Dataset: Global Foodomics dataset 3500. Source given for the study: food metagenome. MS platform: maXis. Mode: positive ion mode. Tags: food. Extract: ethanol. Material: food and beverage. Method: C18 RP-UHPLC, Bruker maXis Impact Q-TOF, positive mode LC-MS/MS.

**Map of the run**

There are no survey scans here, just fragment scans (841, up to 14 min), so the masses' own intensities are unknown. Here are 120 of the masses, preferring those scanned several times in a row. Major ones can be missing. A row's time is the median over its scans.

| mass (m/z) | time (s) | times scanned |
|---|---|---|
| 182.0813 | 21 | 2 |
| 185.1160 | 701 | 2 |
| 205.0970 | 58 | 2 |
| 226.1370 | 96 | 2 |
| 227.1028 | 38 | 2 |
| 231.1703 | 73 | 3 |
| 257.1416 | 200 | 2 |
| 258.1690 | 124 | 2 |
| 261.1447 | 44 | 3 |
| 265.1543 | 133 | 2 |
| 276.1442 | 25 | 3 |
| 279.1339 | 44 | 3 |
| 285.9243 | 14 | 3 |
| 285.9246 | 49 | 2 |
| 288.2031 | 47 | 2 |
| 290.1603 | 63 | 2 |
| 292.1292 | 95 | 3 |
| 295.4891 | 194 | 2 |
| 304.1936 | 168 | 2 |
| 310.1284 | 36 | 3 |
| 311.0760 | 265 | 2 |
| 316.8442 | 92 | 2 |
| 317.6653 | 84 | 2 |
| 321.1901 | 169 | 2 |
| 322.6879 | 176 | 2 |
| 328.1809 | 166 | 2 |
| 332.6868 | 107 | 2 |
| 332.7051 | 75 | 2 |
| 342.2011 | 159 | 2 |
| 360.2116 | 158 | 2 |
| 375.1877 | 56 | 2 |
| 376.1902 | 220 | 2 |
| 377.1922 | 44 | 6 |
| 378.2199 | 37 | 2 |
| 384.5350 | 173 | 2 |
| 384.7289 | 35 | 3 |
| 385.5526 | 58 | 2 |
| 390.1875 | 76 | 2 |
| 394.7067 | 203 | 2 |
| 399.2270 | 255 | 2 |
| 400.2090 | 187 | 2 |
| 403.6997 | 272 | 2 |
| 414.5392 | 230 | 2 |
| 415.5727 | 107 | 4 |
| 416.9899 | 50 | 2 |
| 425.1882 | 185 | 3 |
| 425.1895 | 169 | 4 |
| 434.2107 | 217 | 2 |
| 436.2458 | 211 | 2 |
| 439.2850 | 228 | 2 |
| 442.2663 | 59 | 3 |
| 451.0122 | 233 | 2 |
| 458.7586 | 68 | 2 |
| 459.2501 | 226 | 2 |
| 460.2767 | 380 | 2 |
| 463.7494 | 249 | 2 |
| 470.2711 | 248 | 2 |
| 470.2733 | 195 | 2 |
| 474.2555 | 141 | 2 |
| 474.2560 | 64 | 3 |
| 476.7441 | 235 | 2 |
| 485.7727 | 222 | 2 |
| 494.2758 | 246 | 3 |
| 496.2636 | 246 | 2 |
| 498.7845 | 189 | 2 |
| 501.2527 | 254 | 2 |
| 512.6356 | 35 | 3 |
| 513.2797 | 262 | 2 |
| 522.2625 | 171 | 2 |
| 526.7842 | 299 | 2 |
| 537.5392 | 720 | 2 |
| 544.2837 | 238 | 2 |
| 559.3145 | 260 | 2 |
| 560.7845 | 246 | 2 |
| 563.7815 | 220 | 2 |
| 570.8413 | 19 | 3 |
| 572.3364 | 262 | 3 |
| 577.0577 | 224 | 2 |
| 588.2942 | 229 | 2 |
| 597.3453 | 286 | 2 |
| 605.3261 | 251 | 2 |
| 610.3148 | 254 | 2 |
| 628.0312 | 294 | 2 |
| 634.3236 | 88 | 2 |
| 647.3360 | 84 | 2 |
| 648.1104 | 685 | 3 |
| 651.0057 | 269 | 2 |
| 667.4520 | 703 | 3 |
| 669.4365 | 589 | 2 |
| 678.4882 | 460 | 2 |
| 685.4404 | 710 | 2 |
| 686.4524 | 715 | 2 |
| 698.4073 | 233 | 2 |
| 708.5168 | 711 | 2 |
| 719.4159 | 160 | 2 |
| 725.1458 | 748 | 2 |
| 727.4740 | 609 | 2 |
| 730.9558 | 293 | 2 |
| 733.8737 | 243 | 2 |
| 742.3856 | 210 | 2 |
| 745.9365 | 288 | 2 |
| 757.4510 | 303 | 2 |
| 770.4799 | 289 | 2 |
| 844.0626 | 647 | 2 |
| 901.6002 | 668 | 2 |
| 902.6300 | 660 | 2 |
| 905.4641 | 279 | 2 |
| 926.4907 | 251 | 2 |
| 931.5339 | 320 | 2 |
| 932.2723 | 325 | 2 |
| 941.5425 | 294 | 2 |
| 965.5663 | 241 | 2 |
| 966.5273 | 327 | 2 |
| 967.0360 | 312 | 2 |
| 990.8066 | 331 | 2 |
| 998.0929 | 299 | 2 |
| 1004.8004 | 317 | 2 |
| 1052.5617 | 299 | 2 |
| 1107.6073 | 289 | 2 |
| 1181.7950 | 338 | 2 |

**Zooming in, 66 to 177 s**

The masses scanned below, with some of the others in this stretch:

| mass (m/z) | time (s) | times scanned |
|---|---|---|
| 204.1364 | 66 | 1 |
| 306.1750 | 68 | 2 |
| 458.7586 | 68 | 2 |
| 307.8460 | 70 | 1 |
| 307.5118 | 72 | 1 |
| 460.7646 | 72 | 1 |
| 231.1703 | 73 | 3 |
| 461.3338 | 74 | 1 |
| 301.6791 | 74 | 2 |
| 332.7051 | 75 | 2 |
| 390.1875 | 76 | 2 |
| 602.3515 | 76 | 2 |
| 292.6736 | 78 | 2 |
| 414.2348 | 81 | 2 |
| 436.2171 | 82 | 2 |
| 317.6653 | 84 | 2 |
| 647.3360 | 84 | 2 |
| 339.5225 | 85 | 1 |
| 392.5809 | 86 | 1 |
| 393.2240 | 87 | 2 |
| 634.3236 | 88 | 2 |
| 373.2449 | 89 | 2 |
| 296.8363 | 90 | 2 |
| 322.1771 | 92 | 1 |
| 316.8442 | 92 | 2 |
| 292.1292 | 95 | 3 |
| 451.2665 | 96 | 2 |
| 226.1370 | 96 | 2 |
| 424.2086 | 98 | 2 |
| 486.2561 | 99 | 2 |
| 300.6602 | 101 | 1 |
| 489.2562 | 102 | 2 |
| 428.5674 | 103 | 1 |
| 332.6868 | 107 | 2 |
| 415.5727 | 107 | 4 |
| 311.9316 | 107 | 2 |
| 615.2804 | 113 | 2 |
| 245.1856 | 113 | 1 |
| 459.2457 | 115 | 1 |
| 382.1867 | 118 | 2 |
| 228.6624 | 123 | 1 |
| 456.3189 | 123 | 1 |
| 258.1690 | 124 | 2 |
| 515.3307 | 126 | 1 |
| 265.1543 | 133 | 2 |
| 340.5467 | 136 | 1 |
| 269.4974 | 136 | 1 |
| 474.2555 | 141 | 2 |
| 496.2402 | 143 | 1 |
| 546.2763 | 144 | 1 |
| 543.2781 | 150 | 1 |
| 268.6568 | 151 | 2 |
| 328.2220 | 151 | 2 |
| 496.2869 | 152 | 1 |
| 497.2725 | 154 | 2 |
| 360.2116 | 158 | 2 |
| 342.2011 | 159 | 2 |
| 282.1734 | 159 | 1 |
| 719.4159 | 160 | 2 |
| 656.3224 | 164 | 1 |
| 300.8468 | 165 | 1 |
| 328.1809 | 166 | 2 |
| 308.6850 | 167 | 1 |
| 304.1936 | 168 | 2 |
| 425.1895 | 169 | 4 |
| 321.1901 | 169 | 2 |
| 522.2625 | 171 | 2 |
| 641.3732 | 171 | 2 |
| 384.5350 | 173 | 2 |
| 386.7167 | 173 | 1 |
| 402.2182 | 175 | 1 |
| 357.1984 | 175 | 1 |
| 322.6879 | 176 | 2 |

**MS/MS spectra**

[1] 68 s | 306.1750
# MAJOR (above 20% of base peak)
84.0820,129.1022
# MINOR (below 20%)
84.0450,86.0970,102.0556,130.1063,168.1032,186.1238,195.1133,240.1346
By mass alone: 102.0556 C4H8NO2+, 86.0970 C5H12N+, 84.0450 C4H6NO+.

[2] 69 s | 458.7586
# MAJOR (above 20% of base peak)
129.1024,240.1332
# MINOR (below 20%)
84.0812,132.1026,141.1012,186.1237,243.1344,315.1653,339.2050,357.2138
By mass alone: 132.1026 C6H14NO2+, 84.0812 C5H10N+. Often a marker: 84.0812 (lysine or pipecolate immonium); isomers are possible.

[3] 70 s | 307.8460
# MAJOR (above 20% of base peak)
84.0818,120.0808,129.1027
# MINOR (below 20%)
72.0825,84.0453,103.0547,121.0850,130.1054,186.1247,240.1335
By mass alone: 103.0547 C8H7+, 84.0453 C4H6NO+.

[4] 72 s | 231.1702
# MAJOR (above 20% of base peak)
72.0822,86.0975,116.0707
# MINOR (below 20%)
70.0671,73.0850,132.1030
Composition C11H23N2O3+; not identified further. A better scan would help confirm this.

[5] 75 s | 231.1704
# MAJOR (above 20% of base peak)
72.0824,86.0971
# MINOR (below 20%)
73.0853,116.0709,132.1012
Composition C11H23N2O3+; not identified further. A better scan would help confirm this. Much of the strong signal is not assigned to this ion.

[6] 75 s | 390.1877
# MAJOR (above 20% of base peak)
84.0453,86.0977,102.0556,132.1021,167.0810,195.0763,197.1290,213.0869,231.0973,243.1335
Tentatively Glu-Glu-Ile, CCC(C)C(NC(=O)C(CCC(=O)O)NC(=O)C(N)CCC(=O)O)C(=O)O or a related isomer (C16H27N3O8, [M+H]+).
Peak formulas, by exact mass:
243.1335 = C11H19N2O4+
231.0973 = C9H15N2O5+
213.0869 = C9H13N2O4+
197.1290 = C10H17N2O2+
195.0763 = C9H11N2O3+
167.0810 = C8H11N2O2+
132.1021 = C6H14NO2+
102.0556 = C4H8NO2+
84.0453 = C4H6NO+

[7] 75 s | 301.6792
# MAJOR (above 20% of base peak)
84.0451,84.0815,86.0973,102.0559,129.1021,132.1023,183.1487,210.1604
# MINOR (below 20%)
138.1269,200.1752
By mass alone: 86.0973 C5H12N+, 84.0815 C5H10N+, 84.0451 C4H6NO+. Often a marker: 86.0973 (leucine or isoleucine immonium), 84.0815 (lysine or pipecolate immonium), 84.0451 (glutamate or glutamine fragment); isomers are possible.

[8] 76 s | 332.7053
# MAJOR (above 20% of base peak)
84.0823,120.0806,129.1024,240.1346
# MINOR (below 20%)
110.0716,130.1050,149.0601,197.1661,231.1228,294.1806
Unknown.

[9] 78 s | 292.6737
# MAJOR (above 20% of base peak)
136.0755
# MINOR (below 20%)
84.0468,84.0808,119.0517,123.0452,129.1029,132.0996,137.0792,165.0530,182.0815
By mass alone: 84.0808 C5H10N+.

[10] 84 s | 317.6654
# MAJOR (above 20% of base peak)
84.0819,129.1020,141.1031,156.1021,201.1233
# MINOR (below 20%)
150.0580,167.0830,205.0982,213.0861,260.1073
Not annotated.

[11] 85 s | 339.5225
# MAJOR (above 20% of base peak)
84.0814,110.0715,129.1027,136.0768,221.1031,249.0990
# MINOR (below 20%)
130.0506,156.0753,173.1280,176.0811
By mass alone: 130.0506 C5H8NO3+, 84.0814 C5H10N+. Often a marker: 84.0814 (lysine or pipecolate immonium); isomers are possible.

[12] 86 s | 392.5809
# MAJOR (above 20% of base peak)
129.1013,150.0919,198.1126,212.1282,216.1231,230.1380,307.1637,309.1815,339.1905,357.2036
By mass alone: 150.0919 C9H12NO+.

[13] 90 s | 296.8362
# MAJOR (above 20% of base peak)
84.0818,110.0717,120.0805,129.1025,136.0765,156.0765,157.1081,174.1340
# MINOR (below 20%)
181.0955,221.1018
No annotation.

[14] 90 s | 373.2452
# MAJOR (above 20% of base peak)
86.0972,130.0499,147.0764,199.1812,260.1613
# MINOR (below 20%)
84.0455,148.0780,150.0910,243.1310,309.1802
Likely formula C17H32N4O5 ([M+H]+, ion C17H33N4O5+). Class: Polypeptides.
Peak formulas, by exact mass:
309.1802 = C16H25N2O4+
260.1613 = C11H22N3O4+
199.1812 = C11H23N2O+
150.0910 = C9H12NO+
147.0764 = C5H11N2O3+
130.0499 = C5H8NO3+
86.0972 = C5H12N+
Candidates for C17H32N4O5 [M+H]+, with the chance of each:
Leu-Leu-Gln, CC(C)CC(N)C(=O)NC(CC(C)C)C(=O)NC(CCC(N)=O)C(=O)O 12%
Ile-Ile-Gln, CCC(C)C(N)C(=O)NC(C(=O)NC(CCC(N)=O)C(=O)O)C(C)CC 9%
Leu-Ile-Gln, CCC(C)C(NC(=O)C(N)CC(C)C)C(=O)NC(CCC(N)=O)C(=O)O 8%
Ile-Leu-Gln, CCC(C)C(N)C(=O)NC(CC(C)C)C(=O)NC(CCC(N)=O)C(=O)O 7%
something else 64%

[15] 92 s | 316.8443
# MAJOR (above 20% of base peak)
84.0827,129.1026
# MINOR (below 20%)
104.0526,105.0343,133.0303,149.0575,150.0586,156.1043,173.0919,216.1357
Unknown.

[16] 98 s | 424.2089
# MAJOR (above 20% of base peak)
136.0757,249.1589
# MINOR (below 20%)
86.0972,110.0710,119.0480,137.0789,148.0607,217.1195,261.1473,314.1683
Likely formula C20H29N3O7 ([M+H]+, ion C20H30N3O7+).
Peak formulas, by exact mass:
249.1589 = C14H21N2O2+
217.1195 = C9H17N2O4+
148.0607 = C5H10NO4+
136.0757 = C8H10NO+
110.0710 = C5H8N3+
86.0972 = C5H12N+
Candidates for C20H29N3O7 [M+H]+, with the chance of each:
Tyr-Leu-Glu, CC(C)CC(NC(=O)C(N)Cc1ccc(O)cc1)C(=O)NC(CCC(=O)O)C(=O)O 49%
Tyr-Ile-Glu, CCC(C)C(NC(=O)C(N)Cc1ccc(O)cc1)C(=O)NC(CCC(=O)O)C(=O)O 5%
something else 46%

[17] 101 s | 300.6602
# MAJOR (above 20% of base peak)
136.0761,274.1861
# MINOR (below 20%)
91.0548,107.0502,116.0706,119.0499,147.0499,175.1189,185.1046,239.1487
By mass alone: 91.0548 C7H7+. Often a marker: 91.0548 (benzyl or tropylium); isomers are possible.

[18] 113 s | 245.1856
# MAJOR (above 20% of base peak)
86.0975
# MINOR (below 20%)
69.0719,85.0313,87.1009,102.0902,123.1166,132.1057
Composition C12H25N2O3+; not identified further. A better scan would help confirm this.

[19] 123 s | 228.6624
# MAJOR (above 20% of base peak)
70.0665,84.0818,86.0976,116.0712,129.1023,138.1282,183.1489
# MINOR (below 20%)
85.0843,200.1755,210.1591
Unassigned.

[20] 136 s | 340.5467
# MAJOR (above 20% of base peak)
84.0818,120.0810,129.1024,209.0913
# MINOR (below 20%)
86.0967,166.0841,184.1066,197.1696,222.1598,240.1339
By mass alone: 86.0967 C5H12N+. Often a marker: 86.0967 (leucine or isoleucine immonium); isomers are possible.

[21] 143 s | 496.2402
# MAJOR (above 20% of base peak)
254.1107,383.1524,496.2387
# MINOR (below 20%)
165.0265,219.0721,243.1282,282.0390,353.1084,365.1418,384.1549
Likely formula C20H35N5O8 ([M+Na]+, ion C20H35N5NaO8+). Another ion of the same compound would help confirm this.
Peak formulas, by exact mass:
496.2387 = C20H35N5NaO8+ precursor
383.1524 = C14H24N4NaO7+
365.1418 = C14H22N4NaO6+
219.0721 = C6H11N4O5+
165.0265 = C5H6N2NaO3+

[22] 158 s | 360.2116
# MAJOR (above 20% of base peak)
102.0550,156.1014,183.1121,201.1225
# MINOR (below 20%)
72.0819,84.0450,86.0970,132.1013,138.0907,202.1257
Tentatively Glu-Val-Leu, CC(C)CC(NC(=O)C(NC(=O)C(N)CCC(=O)O)C(C)C)C(=O)O or a related isomer (C16H29N3O6, [M+H]+).
Peak formulas, by exact mass:
201.1225 = C9H17N2O3+
183.1121 = C9H15N2O2+
156.1014 = C8H14NO2+
138.0907 = C8H12NO+
132.1013 = C6H14NO2+
102.0550 = C4H8NO2+
86.0970 = C5H12N+
84.0450 = C4H6NO+
Candidates for C16H29N3O6 [M+H]+, with the chance of each:
Glu-Val-Leu, CC(C)CC(NC(=O)C(NC(=O)C(N)CCC(=O)O)C(C)C)C(=O)O 32%
Glu-Val-Ile, CCC(C)C(NC(=O)C(NC(=O)C(N)CCC(=O)O)C(C)C)C(=O)O 11%
something else 57%

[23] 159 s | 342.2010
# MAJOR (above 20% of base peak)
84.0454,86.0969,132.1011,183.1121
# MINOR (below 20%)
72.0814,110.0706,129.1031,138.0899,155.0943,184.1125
Elutes with scan 22, and the two masses fit one molecule, C16H29N3O6, as [M+H]+ there and [M+H-H2O]+ here. Without that clue: By mass alone: 110.0706 C5H8N3+, 86.0969 C5H12N+, 72.0814 C4H10N+. Often a marker: 86.0969 (leucine or isoleucine immonium); isomers are possible.

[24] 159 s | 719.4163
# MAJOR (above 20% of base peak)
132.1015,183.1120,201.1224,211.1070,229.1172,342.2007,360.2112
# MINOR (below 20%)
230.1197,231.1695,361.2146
Elutes with scan 22, and together they fit one molecule, C16H29N3O6, as [M+H]+ there and [2M+H]+ here. That would make the ion C32H59N6O12+.
Peak formulas, by exact mass:
231.1695 = C11H23N2O3+
229.1172 = C10H17N2O4+
211.1070 = C10H15N2O3+
201.1224 = C9H17N2O3+
183.1120 = C9H15N2O2+
132.1015 = C6H14NO2+

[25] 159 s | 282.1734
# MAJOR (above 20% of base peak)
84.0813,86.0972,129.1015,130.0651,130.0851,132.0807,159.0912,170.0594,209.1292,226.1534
By mass alone: 132.0807 C9H10N+, 86.0972 C5H12N+, 84.0813 C5H10N+. Often a marker: 86.0972 (leucine or isoleucine immonium), 84.0813 (lysine or pipecolate immonium); isomers are possible.

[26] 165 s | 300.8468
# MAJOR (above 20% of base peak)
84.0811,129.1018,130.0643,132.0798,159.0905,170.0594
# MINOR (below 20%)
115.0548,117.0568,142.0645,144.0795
By mass alone: 84.0811 C5H10N+. Often a marker: 84.0811 (lysine or pipecolate immonium); isomers are possible.

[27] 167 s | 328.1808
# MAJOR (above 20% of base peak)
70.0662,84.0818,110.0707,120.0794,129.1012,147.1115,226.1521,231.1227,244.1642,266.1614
By mass alone: 110.0707 C5H8N3+. Often a marker: 110.0707 (histidine immonium); isomers are possible.

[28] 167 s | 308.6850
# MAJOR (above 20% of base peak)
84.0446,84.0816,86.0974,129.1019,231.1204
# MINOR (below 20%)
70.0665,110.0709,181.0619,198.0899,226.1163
By mass alone: 84.0816 C5H10N+, 84.0446 C4H6NO+. Often a marker: 84.0816 (lysine or pipecolate immonium), 84.0446 (glutamate or glutamine fragment); isomers are possible.

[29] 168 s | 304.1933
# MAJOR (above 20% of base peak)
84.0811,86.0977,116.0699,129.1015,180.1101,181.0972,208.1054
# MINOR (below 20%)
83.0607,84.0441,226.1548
By mass alone: 116.0699 C5H10NO2+, 84.0811 C5H10N+, 84.0441 C4H6NO+, 83.0607 C4H7N2+. Often a marker: 84.0811 (lysine or pipecolate immonium), 84.0441 (glutamate or glutamine fragment); isomers are possible.

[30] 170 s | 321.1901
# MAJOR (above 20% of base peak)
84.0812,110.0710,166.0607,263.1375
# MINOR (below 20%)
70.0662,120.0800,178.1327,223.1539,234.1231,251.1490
By mass alone: 110.0710 C5H8N3+, 84.0812 C5H10N+. Often a marker: 110.0710 (histidine immonium), 84.0812 (lysine or pipecolate immonium); isomers are possible.

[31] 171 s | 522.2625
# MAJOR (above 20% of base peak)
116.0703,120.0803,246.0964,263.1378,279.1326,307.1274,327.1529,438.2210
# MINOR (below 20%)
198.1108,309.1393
By mass alone: 116.0703 C5H10NO2+.

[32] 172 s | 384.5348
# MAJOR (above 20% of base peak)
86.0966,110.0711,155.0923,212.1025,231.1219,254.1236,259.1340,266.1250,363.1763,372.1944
By mass alone: 155.0923 C6H11N4O+, 110.0711 C5H8N3+, 86.0966 C5H12N+. Often a marker: 110.0711 (histidine immonium), 86.0966 (leucine or isoleucine immonium); isomers are possible.

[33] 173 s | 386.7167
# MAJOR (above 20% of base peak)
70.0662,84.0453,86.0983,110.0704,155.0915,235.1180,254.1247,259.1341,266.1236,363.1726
By mass alone: 110.0704 C5H8N3+, 84.0453 C4H6NO+. Often a marker: 110.0704 (histidine immonium), 84.0453 (glutamate or glutamine fragment); isomers are possible.

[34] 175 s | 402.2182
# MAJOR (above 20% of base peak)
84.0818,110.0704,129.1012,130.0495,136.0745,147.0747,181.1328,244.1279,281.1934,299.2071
By mass alone: 130.0495 C5H8NO3+, 110.0704 C5H8N3+. Often a marker: 110.0704 (histidine immonium); isomers are possible.

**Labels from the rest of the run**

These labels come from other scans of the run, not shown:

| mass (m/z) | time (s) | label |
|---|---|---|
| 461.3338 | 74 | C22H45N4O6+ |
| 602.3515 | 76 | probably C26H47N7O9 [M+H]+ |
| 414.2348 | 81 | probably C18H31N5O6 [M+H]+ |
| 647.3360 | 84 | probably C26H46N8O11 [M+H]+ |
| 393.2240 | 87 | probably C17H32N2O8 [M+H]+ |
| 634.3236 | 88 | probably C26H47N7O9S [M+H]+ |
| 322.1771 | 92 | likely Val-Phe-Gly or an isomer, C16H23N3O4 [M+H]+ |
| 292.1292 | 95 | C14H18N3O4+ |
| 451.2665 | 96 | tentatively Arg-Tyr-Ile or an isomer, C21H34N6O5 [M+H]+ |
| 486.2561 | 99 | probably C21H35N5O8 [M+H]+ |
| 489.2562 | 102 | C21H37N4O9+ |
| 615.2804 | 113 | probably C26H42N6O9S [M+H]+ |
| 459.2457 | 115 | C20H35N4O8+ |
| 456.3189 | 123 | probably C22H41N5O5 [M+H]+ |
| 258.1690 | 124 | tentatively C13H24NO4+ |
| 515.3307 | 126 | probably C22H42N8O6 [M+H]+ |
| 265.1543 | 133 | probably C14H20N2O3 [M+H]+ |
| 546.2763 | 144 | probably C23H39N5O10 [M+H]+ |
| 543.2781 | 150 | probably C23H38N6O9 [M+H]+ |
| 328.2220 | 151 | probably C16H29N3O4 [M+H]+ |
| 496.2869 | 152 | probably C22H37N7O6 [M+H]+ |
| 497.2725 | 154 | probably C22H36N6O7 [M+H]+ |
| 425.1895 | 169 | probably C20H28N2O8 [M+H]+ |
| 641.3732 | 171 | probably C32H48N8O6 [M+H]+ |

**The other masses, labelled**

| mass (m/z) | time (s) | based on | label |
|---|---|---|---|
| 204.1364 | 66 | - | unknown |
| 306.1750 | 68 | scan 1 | unknown |
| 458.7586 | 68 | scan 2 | unknown |
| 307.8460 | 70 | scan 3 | unknown |
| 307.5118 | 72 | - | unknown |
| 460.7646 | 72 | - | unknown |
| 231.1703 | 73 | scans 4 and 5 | probably C11H23N2O3+ |
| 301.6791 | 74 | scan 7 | unknown |
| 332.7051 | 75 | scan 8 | unknown |
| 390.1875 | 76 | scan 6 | tentatively Glu-Glu-Ile or an isomer, C16H27N3O8 [M+H]+ |
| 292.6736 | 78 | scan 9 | unknown |
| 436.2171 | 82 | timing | probably [M+Na]+ of the molecule that gives 414.2348 (C18H31N5O6) |
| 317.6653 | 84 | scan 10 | unknown |
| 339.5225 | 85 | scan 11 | unknown |
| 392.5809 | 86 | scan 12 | unknown |
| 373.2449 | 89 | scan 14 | probably C17H32N4O5 [M+H]+ |
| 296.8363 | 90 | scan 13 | unknown |
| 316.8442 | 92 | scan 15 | unknown |
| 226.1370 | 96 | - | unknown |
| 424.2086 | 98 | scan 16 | probably C20H29N3O7 [M+H]+ |
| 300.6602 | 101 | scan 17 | unknown |
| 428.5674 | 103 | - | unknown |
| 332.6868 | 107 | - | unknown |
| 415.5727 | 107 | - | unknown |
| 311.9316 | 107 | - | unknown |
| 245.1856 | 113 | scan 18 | probably C12H25N2O3+ |
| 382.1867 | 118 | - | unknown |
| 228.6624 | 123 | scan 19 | unknown |
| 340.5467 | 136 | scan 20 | unknown |
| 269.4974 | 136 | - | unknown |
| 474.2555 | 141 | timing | probably [M+H]+ of the molecule that gives 496.2402 (C20H35N5O8) |
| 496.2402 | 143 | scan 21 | probably C20H35N5O8 [M+Na]+ |
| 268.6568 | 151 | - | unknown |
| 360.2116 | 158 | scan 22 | tentatively Glu-Val-Leu or an isomer, C16H29N3O6 [M+H]+ |
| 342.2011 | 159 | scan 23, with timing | probably [M+H-H2O]+ of the molecule that gives 360.2116 (tentatively Glu-Val-Leu or an isomer) |
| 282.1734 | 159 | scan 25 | unknown |
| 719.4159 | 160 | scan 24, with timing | probably [2M+H]+ of the molecule that gives 360.2116 (tentatively Glu-Val-Leu or an isomer) |
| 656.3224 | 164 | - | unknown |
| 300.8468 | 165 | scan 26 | unknown |
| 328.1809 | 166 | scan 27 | unknown |
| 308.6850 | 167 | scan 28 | unknown |
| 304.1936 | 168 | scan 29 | unknown |
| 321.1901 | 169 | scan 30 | unknown |
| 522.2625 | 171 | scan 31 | unknown |
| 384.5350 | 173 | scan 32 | unknown |
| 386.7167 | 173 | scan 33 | unknown |
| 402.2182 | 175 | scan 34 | unknown |
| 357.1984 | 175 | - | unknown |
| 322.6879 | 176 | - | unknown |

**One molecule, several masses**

- At 81 s, 2 masses probably come from one molecule, C18H31N5O6: 414.2348 [M+H]+ and 436.2171 [M+Na]+.
- At 143 s, 2 masses probably come from one molecule, C20H35N5O8: 496.2402 [M+Na]+ and 474.2555 [M+H]+.
- At 158 s, 3 masses probably come from one molecule, tentatively Glu-Val-Leu or an isomer (C16H29N3O6): 360.2116 [M+H]+, 342.2011 [M+H-H2O]+ and 719.4159 [2M+H]+.